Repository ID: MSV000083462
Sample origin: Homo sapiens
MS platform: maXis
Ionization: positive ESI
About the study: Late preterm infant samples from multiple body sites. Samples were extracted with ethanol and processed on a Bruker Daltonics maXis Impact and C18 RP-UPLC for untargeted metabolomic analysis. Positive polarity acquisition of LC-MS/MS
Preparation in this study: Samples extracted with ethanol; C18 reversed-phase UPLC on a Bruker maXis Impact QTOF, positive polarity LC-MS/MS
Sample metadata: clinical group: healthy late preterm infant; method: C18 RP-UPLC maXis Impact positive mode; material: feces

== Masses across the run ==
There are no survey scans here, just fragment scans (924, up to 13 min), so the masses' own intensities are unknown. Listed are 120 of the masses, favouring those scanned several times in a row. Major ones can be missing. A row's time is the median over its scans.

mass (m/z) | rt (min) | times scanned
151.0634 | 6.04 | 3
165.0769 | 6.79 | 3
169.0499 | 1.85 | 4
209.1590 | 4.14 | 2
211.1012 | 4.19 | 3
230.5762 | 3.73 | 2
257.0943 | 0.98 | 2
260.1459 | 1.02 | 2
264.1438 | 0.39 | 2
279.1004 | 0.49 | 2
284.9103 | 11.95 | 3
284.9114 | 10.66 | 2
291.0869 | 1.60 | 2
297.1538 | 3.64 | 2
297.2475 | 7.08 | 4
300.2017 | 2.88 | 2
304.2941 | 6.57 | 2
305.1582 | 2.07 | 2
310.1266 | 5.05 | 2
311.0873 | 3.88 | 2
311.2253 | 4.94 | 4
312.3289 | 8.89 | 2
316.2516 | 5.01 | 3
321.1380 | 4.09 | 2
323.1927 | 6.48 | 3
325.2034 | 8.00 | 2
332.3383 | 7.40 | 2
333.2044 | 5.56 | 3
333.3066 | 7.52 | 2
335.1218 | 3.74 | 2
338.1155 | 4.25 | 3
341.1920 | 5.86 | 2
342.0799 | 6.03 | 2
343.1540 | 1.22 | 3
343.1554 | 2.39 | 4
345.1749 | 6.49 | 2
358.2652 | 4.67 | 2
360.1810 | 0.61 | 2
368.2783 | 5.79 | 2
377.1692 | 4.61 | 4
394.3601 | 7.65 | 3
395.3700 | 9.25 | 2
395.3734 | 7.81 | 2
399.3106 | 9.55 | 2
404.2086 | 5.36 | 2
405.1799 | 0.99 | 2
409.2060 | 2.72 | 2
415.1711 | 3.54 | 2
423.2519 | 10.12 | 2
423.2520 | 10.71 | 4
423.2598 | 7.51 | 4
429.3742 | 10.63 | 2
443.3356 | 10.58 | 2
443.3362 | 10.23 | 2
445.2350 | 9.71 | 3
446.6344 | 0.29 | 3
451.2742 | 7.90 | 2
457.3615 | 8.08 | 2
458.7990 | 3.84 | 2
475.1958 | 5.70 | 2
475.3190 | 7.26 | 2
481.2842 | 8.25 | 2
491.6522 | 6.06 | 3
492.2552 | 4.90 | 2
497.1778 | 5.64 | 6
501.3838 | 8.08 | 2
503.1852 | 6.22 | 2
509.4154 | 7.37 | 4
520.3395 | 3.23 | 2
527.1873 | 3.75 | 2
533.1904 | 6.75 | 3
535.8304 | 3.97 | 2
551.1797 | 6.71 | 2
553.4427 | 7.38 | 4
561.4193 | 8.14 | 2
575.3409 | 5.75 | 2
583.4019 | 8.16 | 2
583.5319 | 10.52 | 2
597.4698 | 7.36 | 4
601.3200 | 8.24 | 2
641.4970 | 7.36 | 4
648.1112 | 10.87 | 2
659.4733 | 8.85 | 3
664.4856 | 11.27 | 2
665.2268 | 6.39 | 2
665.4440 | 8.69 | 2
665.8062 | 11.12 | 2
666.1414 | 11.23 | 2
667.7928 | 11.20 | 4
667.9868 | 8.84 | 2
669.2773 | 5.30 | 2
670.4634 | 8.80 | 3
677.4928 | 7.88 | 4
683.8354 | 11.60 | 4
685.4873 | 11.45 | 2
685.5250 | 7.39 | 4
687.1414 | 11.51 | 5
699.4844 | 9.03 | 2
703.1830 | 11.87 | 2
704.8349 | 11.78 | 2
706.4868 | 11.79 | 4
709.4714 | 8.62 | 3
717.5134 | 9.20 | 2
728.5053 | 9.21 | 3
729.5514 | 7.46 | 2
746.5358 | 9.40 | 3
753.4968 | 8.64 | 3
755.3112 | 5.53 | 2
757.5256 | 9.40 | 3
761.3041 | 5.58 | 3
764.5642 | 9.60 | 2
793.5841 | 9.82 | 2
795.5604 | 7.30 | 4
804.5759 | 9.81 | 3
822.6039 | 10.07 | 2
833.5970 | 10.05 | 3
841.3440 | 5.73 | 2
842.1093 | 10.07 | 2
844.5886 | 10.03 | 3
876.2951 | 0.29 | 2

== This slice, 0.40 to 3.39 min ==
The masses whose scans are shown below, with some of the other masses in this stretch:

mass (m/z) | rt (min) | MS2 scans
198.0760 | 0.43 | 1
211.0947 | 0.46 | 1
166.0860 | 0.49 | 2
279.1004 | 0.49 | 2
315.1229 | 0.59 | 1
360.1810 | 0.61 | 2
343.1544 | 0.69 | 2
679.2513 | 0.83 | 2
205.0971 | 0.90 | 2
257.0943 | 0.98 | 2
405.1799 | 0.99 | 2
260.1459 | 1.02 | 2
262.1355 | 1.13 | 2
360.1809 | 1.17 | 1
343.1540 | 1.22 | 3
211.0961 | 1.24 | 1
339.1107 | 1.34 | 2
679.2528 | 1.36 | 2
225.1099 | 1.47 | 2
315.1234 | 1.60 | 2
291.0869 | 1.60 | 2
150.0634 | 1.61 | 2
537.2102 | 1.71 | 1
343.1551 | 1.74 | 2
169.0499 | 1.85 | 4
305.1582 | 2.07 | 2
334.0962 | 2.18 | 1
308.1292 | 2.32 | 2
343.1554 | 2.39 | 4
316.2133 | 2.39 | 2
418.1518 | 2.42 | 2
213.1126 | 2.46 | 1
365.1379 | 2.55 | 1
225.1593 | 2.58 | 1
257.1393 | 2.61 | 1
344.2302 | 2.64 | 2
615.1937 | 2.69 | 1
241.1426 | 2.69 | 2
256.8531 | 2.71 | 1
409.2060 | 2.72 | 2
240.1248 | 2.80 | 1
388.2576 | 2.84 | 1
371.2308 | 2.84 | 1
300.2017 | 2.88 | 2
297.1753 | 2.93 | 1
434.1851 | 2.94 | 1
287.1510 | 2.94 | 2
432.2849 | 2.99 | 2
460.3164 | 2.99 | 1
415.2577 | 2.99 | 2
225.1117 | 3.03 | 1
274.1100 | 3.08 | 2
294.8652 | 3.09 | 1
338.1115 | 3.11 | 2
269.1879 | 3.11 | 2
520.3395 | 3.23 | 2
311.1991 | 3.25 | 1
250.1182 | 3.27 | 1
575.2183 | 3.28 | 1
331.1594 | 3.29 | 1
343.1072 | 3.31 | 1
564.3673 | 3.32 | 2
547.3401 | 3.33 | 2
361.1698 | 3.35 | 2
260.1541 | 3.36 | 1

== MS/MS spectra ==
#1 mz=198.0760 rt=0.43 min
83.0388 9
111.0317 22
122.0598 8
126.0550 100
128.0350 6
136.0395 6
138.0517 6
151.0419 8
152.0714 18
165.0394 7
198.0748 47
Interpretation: Ion formula probably C9H12NO4+. (p = 0.62).
Fragment ions: 122.0598 C7H8NO+ (loss of C2H4O3); 126.0550 C6H8NO2+ (loss of C3H4O2); 128.0350 C5H6NO3+ (loss of C4H6O); 136.0395 C7H6NO2+ (loss of C2H6O2); 152.0714 C8H10NO2+ (loss of CH2O2); 198.0748 C9H12NO4+ (precursor)

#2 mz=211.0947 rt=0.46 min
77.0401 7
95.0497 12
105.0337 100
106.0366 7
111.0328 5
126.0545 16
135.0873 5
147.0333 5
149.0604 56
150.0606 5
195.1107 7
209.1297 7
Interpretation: Likely 2-(2-Hydroxyethoxy)ethyl benzoate, O=C(OCCOCCO)c1ccccc1 (C11H14O4, [M+H]+). (p = 0.73).
Possible structures for C11H14O4 [M+H]+ (probability): 2-(2-Hydroxyethoxy)ethyl benzoate, O=C(OCCOCCO)c1ccccc1: 0.73; other: 0.27
Fragment ions: 77.0401 C6H5+ phenyl; 95.0497 C6H7O+; 105.0337 C7H5O+ benzoyl; 149.0604 C9H9O2+ (loss of C2H6O2)

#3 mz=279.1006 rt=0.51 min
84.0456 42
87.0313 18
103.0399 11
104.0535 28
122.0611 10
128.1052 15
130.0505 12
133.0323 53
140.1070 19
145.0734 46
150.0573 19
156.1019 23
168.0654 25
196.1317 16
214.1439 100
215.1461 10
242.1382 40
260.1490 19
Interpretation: Ion formula C10H19N2O5S+; adduct and structure open. (p = 1.00).
Fragment ions: 84.0456 C4H6NO+; 103.0399 C4H7O3+; 104.0535 C4H10NS+; 122.0611 C7H8NO+; 130.0505 C5H8NO3+; 133.0323 C5H9O2S+; 140.1070 C8H14NO+; 150.0573 C5H12NO2S+; 156.1019 C8H14NO2+; 168.0654 C8H10NO3+

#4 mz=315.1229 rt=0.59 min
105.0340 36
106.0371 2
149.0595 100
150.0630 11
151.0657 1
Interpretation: Likely Diethylene glycol dibenzoate, O=C(OCCOCCOC(=O)c1ccccc1)c1ccccc1 (C18H18O5, [M+H]+). A better scan would help confirm this. (p = 0.82).
Possible structures for C18H18O5 [M+H]+ (probability): Diethylene glycol dibenzoate, O=C(OCCOCCOC(=O)c1ccccc1)c1ccccc1: 0.82; other: 0.18
Fragment ions: 105.0340 C7H5O+ benzoyl; 149.0595 C9H9O2+

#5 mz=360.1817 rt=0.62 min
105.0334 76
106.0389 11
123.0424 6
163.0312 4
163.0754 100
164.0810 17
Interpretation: [M+NH4]+ of C20H22O5; best candidate, uncertain: Di(propylene glycol) dibenzoate, CC(COCC(C)OC(=O)c1ccccc1)OC(=O)c1ccccc1. (p = 0.63). Likely class: Benzene and substituted derivatives.
Possible structures for C20H22O5 [M+NH4]+ (probability): Di(propylene glycol) dibenzoate, CC(COCC(C)OC(=O)c1ccccc1)OC(=O)c1ccccc1: 0.63; 2-(2-benzoyloxypropoxy)propyl benzoate, CC(COC(=O)c1ccccc1)OCC(C)OC(=O)c1ccccc1: 0.14; 2-(1-benzoyloxypropan-2-yloxy)propyl benzoate, CC(COC(=O)c1ccccc1)OC(C)COC(=O)c1ccccc1: 0.06; 3-(3-benzoyloxypropoxy)propyl benzoate, O=C(OCCCOCCCOC(=O)c1ccccc1)c1ccccc1: 0.04; other: 0.13
Fragment ions: 105.0334 C7H5O+; 163.0754 C10H11O2+

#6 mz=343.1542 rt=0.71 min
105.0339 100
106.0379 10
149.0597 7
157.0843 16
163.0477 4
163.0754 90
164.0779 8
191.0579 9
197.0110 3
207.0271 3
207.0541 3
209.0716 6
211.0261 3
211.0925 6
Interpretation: Likely formula C20H22O5 ([M+H]+, ion C20H23O5+). A better scan would help confirm this. (p = 0.90).
Possible structures for C20H22O5 [M+H]+ (probability): Di(propylene glycol) dibenzoate, CC(COCC(C)OC(=O)c1ccccc1)OC(=O)c1ccccc1: 0.23; 3-(3-benzoyloxypropoxy)propyl benzoate, O=C(OCCCOCCCOC(=O)c1ccccc1)c1ccccc1: 0.07; 2-(2-benzoyloxypropoxy)propyl benzoate, CC(COC(=O)c1ccccc1)OCC(C)OC(=O)c1ccccc1: 0.03; other: 0.67
Fragment ions: 105.0339 C7H5O+; 149.0597 C9H9O2+; 163.0754 C10H11O2+

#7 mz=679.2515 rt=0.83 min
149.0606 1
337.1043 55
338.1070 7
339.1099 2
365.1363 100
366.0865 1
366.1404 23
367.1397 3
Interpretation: Formula candidates: C29H43O18+, score 0.10.

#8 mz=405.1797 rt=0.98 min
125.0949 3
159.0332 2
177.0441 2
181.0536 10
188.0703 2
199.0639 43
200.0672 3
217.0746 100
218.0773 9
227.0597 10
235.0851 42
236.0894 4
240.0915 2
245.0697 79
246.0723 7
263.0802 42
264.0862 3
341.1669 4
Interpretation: Formula candidates: C19H25N4O6+, score 0.14.

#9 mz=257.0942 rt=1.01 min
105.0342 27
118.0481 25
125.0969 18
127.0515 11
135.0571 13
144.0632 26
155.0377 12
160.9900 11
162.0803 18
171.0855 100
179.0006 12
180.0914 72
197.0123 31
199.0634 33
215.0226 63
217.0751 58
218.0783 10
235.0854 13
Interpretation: Reads as metal adduct ion. (p = 0.50)

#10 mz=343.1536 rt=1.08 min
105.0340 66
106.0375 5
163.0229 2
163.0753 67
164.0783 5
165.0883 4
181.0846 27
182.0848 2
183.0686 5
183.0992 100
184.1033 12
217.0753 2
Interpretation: Ion formula probably C20H23O5+. (p = 0.80).
Fragment ions: 105.0340 C7H5O+; 163.0753 C10H11O2+; 181.0846 C10H13O3+

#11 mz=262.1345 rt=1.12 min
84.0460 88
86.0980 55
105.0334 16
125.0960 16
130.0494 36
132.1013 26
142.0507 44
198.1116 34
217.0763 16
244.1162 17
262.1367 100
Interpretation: Losses from the precursor: C2H7N to 217.0763. By mass alone: 86.0980 C5H12N+, 84.0460 C4H6NO+.

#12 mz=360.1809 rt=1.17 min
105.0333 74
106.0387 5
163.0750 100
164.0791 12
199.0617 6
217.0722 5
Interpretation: [M+NH4]+ of C20H22O5; best candidate, uncertain: Di(propylene glycol) dibenzoate, CC(COCC(C)OC(=O)c1ccccc1)OC(=O)c1ccccc1. (p = 0.63). Likely class: Benzene and substituted derivatives.
Possible structures for C20H22O5 [M+NH4]+ (probability): Di(propylene glycol) dibenzoate, CC(COCC(C)OC(=O)c1ccccc1)OC(=O)c1ccccc1: 0.63; 2-(2-benzoyloxypropoxy)propyl benzoate, CC(COC(=O)c1ccccc1)OCC(C)OC(=O)c1ccccc1: 0.14; 2-(1-benzoyloxypropan-2-yloxy)propyl benzoate, CC(COC(=O)c1ccccc1)OC(C)COC(=O)c1ccccc1: 0.06; 3-(3-benzoyloxypropoxy)propyl benzoate, O=C(OCCCOCCCOC(=O)c1ccccc1)c1ccccc1: 0.04; other: 0.13
Fragment ions: 105.0333 C7H5O+; 163.0750 C10H11O2+; 199.0617 C9H11O5+

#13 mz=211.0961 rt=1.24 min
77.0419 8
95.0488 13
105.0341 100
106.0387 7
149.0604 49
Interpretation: [M+H]+ of C11H14O4; best candidate, uncertain: 2-(2-Hydroxyethoxy)ethyl benzoate, O=C(OCCOCCO)c1ccccc1. (p = 0.55).
Possible structures for C11H14O4 [M+H]+ (probability): 2-(2-Hydroxyethoxy)ethyl benzoate, O=C(OCCOCCO)c1ccccc1: 0.55; other: 0.45
Fragment ions: 95.0488 C6H7O+; 105.0341 C7H5O+; 149.0604 C9H9O2+ (loss of C2H6O2)

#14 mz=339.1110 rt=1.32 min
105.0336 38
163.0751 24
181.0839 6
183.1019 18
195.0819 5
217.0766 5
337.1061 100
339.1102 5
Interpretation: [M+Na]+ of C18H18O5; best candidate, uncertain: Diethylene glycol dibenzoate, O=C(OCCOCCOC(=O)c1ccccc1)c1ccccc1. What was isolated is the M+2 isotope of that ion. (p = 0.65)

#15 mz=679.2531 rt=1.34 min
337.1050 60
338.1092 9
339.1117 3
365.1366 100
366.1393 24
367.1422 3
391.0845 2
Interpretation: Formula candidates: C40H39O10+, score 0.13.

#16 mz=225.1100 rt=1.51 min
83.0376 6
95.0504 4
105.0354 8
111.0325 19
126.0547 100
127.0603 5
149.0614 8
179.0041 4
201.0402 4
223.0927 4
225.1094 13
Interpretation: No confident match or formula.

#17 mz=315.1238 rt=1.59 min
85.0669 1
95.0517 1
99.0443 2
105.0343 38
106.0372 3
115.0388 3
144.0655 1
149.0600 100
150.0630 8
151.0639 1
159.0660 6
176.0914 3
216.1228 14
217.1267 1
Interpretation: [M+H]+ of C18H18O5; best candidate, uncertain: Diethylene glycol dibenzoate, O=C(OCCOCCOC(=O)c1ccccc1)c1ccccc1. (p = 0.55).
Possible structures for C18H18O5 [M+H]+ (probability): Diethylene glycol dibenzoate, O=C(OCCOCCOC(=O)c1ccccc1)c1ccccc1: 0.55; other: 0.45
Fragment ions: 105.0343 C7H5O+; 149.0600 C9H9O2+; 159.0660 C7H11O4+

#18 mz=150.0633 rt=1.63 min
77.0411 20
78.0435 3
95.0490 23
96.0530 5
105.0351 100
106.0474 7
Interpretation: Ion formula C9H9O2+; adduct and structure open. What was isolated is the M+1 isotope of that ion. (p = 0.96)

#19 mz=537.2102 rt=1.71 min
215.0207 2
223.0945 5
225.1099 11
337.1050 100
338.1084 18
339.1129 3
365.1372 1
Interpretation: Formula candidates: C25H33N2O11+, score 0.08.

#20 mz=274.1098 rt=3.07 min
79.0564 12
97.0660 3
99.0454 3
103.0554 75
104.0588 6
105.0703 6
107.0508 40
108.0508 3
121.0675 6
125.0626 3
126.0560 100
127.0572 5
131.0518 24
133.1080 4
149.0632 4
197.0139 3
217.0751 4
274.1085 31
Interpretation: Ion formula C15H16NO4+; adduct and structure open. (p = 0.99).
Possible structures for C15H15NO4 [M+H]+ (probability): Cc1c(O)c(=O)ccn1C(Cc1ccccc1)C(=O)O: 0.15; other: 0.85
Fragment ions: 103.0554 C8H7+; 105.0703 C8H9+; 107.0508 C7H7O+; 126.0560 C6H8NO2+; 274.1085 C15H16NO4+ (precursor)

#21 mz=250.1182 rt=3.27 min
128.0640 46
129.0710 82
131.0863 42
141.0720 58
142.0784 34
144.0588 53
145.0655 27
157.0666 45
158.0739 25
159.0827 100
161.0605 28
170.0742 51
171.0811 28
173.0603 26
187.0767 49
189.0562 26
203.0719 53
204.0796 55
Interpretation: Ion formula probably C14H17O4+. What was isolated is the M+1 isotope of that ion. (p = 0.88)

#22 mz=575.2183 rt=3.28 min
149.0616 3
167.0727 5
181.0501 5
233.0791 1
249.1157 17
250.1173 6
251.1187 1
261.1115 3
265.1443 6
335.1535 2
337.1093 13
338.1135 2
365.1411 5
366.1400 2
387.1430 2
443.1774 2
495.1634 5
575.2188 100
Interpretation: [M+Na]+ of C27H36O12; probably Lyoniside, COc1cc(C2c3c(cc(OC)c(O)c3OC)CC(CO)C2COC2OCC(O)C(O)C2O)cc(OC)c1O or a near isomer. (p = 0.85).
Possible structures for C27H36O12 [M+Na]+ (probability): Lyoniside, COc1cc(C2c3c(cc(OC)c(O)c3OC)CC(CO)C2COC2OCC(O)C(O)C2O)cc(OC)c1O: 0.42; other: 0.58
Fragment ions: 149.0616 C9H9O2+; 167.0727 C9H11O3+; 181.0501 C9H9O4+; 249.1157 C14H17O4+; 335.1535 C18H23O6+

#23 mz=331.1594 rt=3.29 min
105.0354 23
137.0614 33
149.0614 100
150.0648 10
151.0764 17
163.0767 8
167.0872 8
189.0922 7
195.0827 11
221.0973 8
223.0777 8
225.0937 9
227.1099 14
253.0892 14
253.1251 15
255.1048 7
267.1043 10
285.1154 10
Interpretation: Likely formula C19H22O5 ([M+H]+, ion C19H23O5+). A better scan would help confirm this. (p = 0.78).
Fragment ions: 105.0354 C7H5O+; 137.0614 C8H9O2+; 149.0614 C9H9O2+; 151.0764 C9H11O2+; 163.0767 C10H11O2+; 167.0872 C13H11+; 189.0922 C12H13O2+; 195.0827 C14H11O+; 221.0973 C16H13O+; 225.0937 C15H13O2+; 227.1099 C15H15O2+; 253.0892 C16H13O3+; 253.1251 C17H17O2+ (loss of C2H6O3); 255.1048 C16H15O3+ (loss of C3H8O2); 267.1043 C17H15O3+; 285.1154 C17H17O4+ (loss of C2H6O)

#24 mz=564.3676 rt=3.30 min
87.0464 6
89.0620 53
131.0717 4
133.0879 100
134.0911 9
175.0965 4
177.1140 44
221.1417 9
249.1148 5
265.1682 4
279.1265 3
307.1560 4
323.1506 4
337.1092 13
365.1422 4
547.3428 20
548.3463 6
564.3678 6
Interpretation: [M+NH4]+ of C24H50O13: dodecaethylene glycol, OCCOCCOCCOCCOCCOCCOCCOCCOCCOCCOCCOCCO. (p = 0.95). Likely class: Organooxygen compounds.
Possible structures for C24H50O13 [M+NH4]+ (probability): dodecaethylene glycol, OCCOCCOCCOCCOCCOCCOCCOCCOCCOCCOCCOCCO: 0.95; other: 0.05
Fragment ions: 133.0879 C6H13O3+; 175.0965 C8H15O4+; 177.1140 C8H17O4+; 249.1148 C14H17O4+

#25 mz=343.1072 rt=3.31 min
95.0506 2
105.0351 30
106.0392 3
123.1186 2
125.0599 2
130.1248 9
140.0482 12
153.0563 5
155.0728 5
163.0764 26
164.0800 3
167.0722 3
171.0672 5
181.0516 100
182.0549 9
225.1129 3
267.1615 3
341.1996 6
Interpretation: Tentatively COc1cc(C(=O)OCC2OC(O)C(O)C(O)C2O)cc(OC)c1O or a related isomer (C15H20O10, [M+H-H2O]+). (p = 0.51).
Possible structures for C15H20O10 [M+H-H2O]+ (probability): COc1cc(C(=O)OCC2OC(O)C(O)C(O)C2O)cc(OC)c1O: 0.30; Benzoic acid + 1O, 2MeO, O-Hex, COc1cc(C(=O)OC2OC(CO)C(O)C(O)C2O)cc(OC)c1O: 0.08; COc1cc(C(=O)OC2C(O)OC(CO)C(O)C2O)cc(OC)c1O: 0.05; COc1cc(C(=O)OC2C(O)C(O)OC(CO)C2O)cc(OC)c1O (in silico): 0.04; other: 0.53
Fragment ions: 105.0351 C7H5O+; 153.0563 C8H9O3+; 163.0764 C10H11O2+; 171.0672 C8H11O4+; 181.0516 C9H9O4+

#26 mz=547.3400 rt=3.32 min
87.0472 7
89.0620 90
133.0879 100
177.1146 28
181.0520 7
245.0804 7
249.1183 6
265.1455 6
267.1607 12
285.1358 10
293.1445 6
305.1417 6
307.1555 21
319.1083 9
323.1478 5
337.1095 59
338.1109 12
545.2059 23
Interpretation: Comes out with scan 24, and the two masses fit one molecule, C24H50O13, as [M+NH4]+ there and [M+H]+ here. That would make the ion C24H51O13+.

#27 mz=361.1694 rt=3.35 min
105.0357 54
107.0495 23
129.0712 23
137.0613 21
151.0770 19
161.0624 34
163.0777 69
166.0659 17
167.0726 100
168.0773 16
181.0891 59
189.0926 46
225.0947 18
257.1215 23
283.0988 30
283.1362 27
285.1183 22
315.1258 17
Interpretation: Ion formula probably C20H25O6+. A better scan would help confirm this. (p = 0.77).
Fragment ions: 107.0495 C7H7O+; 129.0712 C10H9+; 137.0613 C8H9O2+; 151.0770 C9H11O2+; 163.0777 C10H11O2+; 167.0726 C9H11O3+; 189.0926 C12H13O2+; 283.0988 C17H15O4+; 283.1362 C18H19O3+ (loss of C2H6O3); 315.1258 C18H19O5+ (loss of C2H6O)

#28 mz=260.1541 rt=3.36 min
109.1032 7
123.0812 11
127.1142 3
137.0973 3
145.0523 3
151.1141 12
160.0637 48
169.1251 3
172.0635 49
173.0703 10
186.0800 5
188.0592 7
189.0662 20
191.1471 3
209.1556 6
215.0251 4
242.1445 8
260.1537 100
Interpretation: [M+H]+ of C13H17N5O; best candidate, uncertain: 1,N6-Hydroxy-epoxyoctenal-adenine, CCCCCC(O)c1cnc2c3[nH]cnc3ncn12. (p = 0.70). Likely class: Imidazopyrimidines.
Possible structures for C13H17N5O [M+H]+ (probability): 1,N6-Hydroxy-epoxyoctenal-adenine, CCCCCC(O)c1cnc2c3[nH]cnc3ncn12: 0.70; other: 0.30
Fragment ions: 109.1032 C8H13+; 123.0812 C8H11O+; 137.0973 C9H13O+; 145.0523 C7H5N4+; 173.0703 C10H9N2O+ (loss of C3H9N3); 188.0592 C8H6N5O+ (loss of C5H12); 260.1537 C13H18N5O+ (precursor)

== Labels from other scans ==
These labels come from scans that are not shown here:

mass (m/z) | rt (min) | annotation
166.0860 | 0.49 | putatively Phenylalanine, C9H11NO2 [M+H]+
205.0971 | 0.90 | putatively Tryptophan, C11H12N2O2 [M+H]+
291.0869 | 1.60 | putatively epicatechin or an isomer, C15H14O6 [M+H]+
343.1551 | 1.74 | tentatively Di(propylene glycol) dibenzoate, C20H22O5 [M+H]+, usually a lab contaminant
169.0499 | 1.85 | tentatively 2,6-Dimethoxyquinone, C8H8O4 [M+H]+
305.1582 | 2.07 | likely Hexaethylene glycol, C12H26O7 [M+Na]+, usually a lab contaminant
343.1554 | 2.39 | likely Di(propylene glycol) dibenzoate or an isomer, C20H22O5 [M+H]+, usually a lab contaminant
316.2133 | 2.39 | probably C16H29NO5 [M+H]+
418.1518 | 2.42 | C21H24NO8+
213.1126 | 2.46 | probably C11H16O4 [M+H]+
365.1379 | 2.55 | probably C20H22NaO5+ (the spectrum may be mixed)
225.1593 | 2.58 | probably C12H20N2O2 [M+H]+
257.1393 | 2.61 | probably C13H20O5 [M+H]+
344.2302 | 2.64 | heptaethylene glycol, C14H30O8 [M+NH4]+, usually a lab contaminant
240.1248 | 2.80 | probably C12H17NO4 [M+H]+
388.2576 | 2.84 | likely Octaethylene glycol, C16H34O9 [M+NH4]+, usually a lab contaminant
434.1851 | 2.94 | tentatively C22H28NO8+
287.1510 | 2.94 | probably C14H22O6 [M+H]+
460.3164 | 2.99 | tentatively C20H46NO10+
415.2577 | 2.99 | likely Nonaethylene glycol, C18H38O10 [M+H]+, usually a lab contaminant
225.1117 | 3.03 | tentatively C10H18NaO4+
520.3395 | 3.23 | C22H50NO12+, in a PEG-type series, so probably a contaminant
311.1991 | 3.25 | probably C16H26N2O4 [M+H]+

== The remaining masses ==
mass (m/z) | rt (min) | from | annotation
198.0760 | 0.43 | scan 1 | tentatively C9H12NO4+
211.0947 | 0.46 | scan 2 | likely 2-(2-Hydroxyethoxy)ethyl benzoate, C11H14O4 [M+H]+, usually a lab contaminant
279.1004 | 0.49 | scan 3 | C10H19N2O5S+
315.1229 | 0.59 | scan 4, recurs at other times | likely Diethylene glycol dibenzoate, C18H18O5 [M+H]+, usually a lab contaminant (perhaps background, or a peak's tail)
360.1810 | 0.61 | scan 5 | tentatively Di(propylene glycol) dibenzoate, C20H22O5 [M+NH4]+, usually a lab contaminant
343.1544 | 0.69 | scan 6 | probably C20H22O5 [M+H]+
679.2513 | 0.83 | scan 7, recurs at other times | not assigned (perhaps background, or a peak's tail)
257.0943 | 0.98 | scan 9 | probably a metal adduct ion
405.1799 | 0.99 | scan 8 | not assigned
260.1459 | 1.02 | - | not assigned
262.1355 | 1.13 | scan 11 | not assigned
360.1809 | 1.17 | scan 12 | tentatively Di(propylene glycol) dibenzoate, C20H22O5 [M+NH4]+, usually a lab contaminant
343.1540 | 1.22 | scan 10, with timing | probably [M+H]+ of the molecule that gives 360.1809 (tentatively Di(propylene glycol) dibenzoate), usually a lab contaminant
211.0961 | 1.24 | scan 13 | tentatively 2-(2-Hydroxyethoxy)ethyl benzoate, C11H14O4 [M+H]+, usually a lab contaminant
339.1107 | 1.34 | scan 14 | perhaps an isotope peak of C18H18NaO5+
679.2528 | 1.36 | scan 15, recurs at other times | not assigned (perhaps background, or a peak's tail)
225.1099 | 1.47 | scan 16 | not assigned
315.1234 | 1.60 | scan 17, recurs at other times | tentatively Diethylene glycol dibenzoate, C18H18O5 [M+H]+, usually a lab contaminant (perhaps background, or a peak's tail)
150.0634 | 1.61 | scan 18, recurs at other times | perhaps an isotope peak of C9H9O2+ (perhaps background, or a peak's tail)
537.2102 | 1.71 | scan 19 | not assigned
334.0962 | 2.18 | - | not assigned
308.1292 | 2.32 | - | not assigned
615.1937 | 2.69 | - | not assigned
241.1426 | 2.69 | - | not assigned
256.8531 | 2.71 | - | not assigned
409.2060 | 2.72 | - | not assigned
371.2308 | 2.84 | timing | probably [M+H]+ of the molecule that gives 388.2576 (likely Octaethylene glycol), usually a lab contaminant
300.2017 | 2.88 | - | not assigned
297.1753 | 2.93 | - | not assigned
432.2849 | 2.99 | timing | probably [M+NH4]+ of the molecule that gives 415.2577 (likely Nonaethylene glycol), usually a lab contaminant
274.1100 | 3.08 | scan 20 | C15H16NO4+
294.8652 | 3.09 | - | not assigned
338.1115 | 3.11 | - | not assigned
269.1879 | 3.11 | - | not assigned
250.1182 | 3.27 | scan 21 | perhaps an isotope peak of C14H17O4+
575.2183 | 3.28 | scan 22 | likely Lyoniside or an isomer, C27H36O12 [M+Na]+
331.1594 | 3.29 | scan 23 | probably C19H22O5 [M+H]+
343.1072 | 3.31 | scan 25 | tentatively COc1cc(C(=O)OCC2OC(O)C(O)C(O)C2O)cc(OC)c1O or an isomer, C15H20O10 [M+H-H2O]+
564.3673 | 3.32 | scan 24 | dodecaethylene glycol, C24H50O13 [M+NH4]+, usually a lab contaminant
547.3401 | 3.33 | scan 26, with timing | probably [M+H]+ of the molecule that gives 564.3673 (dodecaethylene glycol), usually a lab contaminant
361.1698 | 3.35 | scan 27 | tentatively C20H25O6+
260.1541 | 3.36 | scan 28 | tentatively 1,N6-Hydroxy-epoxyoctenal-adenine, C13H17N5O [M+H]+

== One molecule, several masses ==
- At 1.17 min, 2 masses probably come from one molecule, tentatively Di(propylene glycol) dibenzoate (C20H22O5), usually a lab contaminant: 360.1809 [M+NH4]+ and 343.1540 [M+H]+.
- At 2.84 min, 2 masses probably come from one molecule, likely Octaethylene glycol (C16H34O9), usually a lab contaminant: 388.2576 [M+NH4]+ and 371.2308 [M+H]+.
- At 2.99 min, 2 masses probably come from one molecule, likely Nonaethylene glycol (C18H38O10), usually a lab contaminant: 415.2577 [M+H]+ and 432.2849 [M+NH4]+.
- At 3.32 min, 2 masses probably come from one molecule, dodecaethylene glycol (C24H50O13), usually a lab contaminant: 564.3673 [M+NH4]+ and 547.3401 [M+H]+.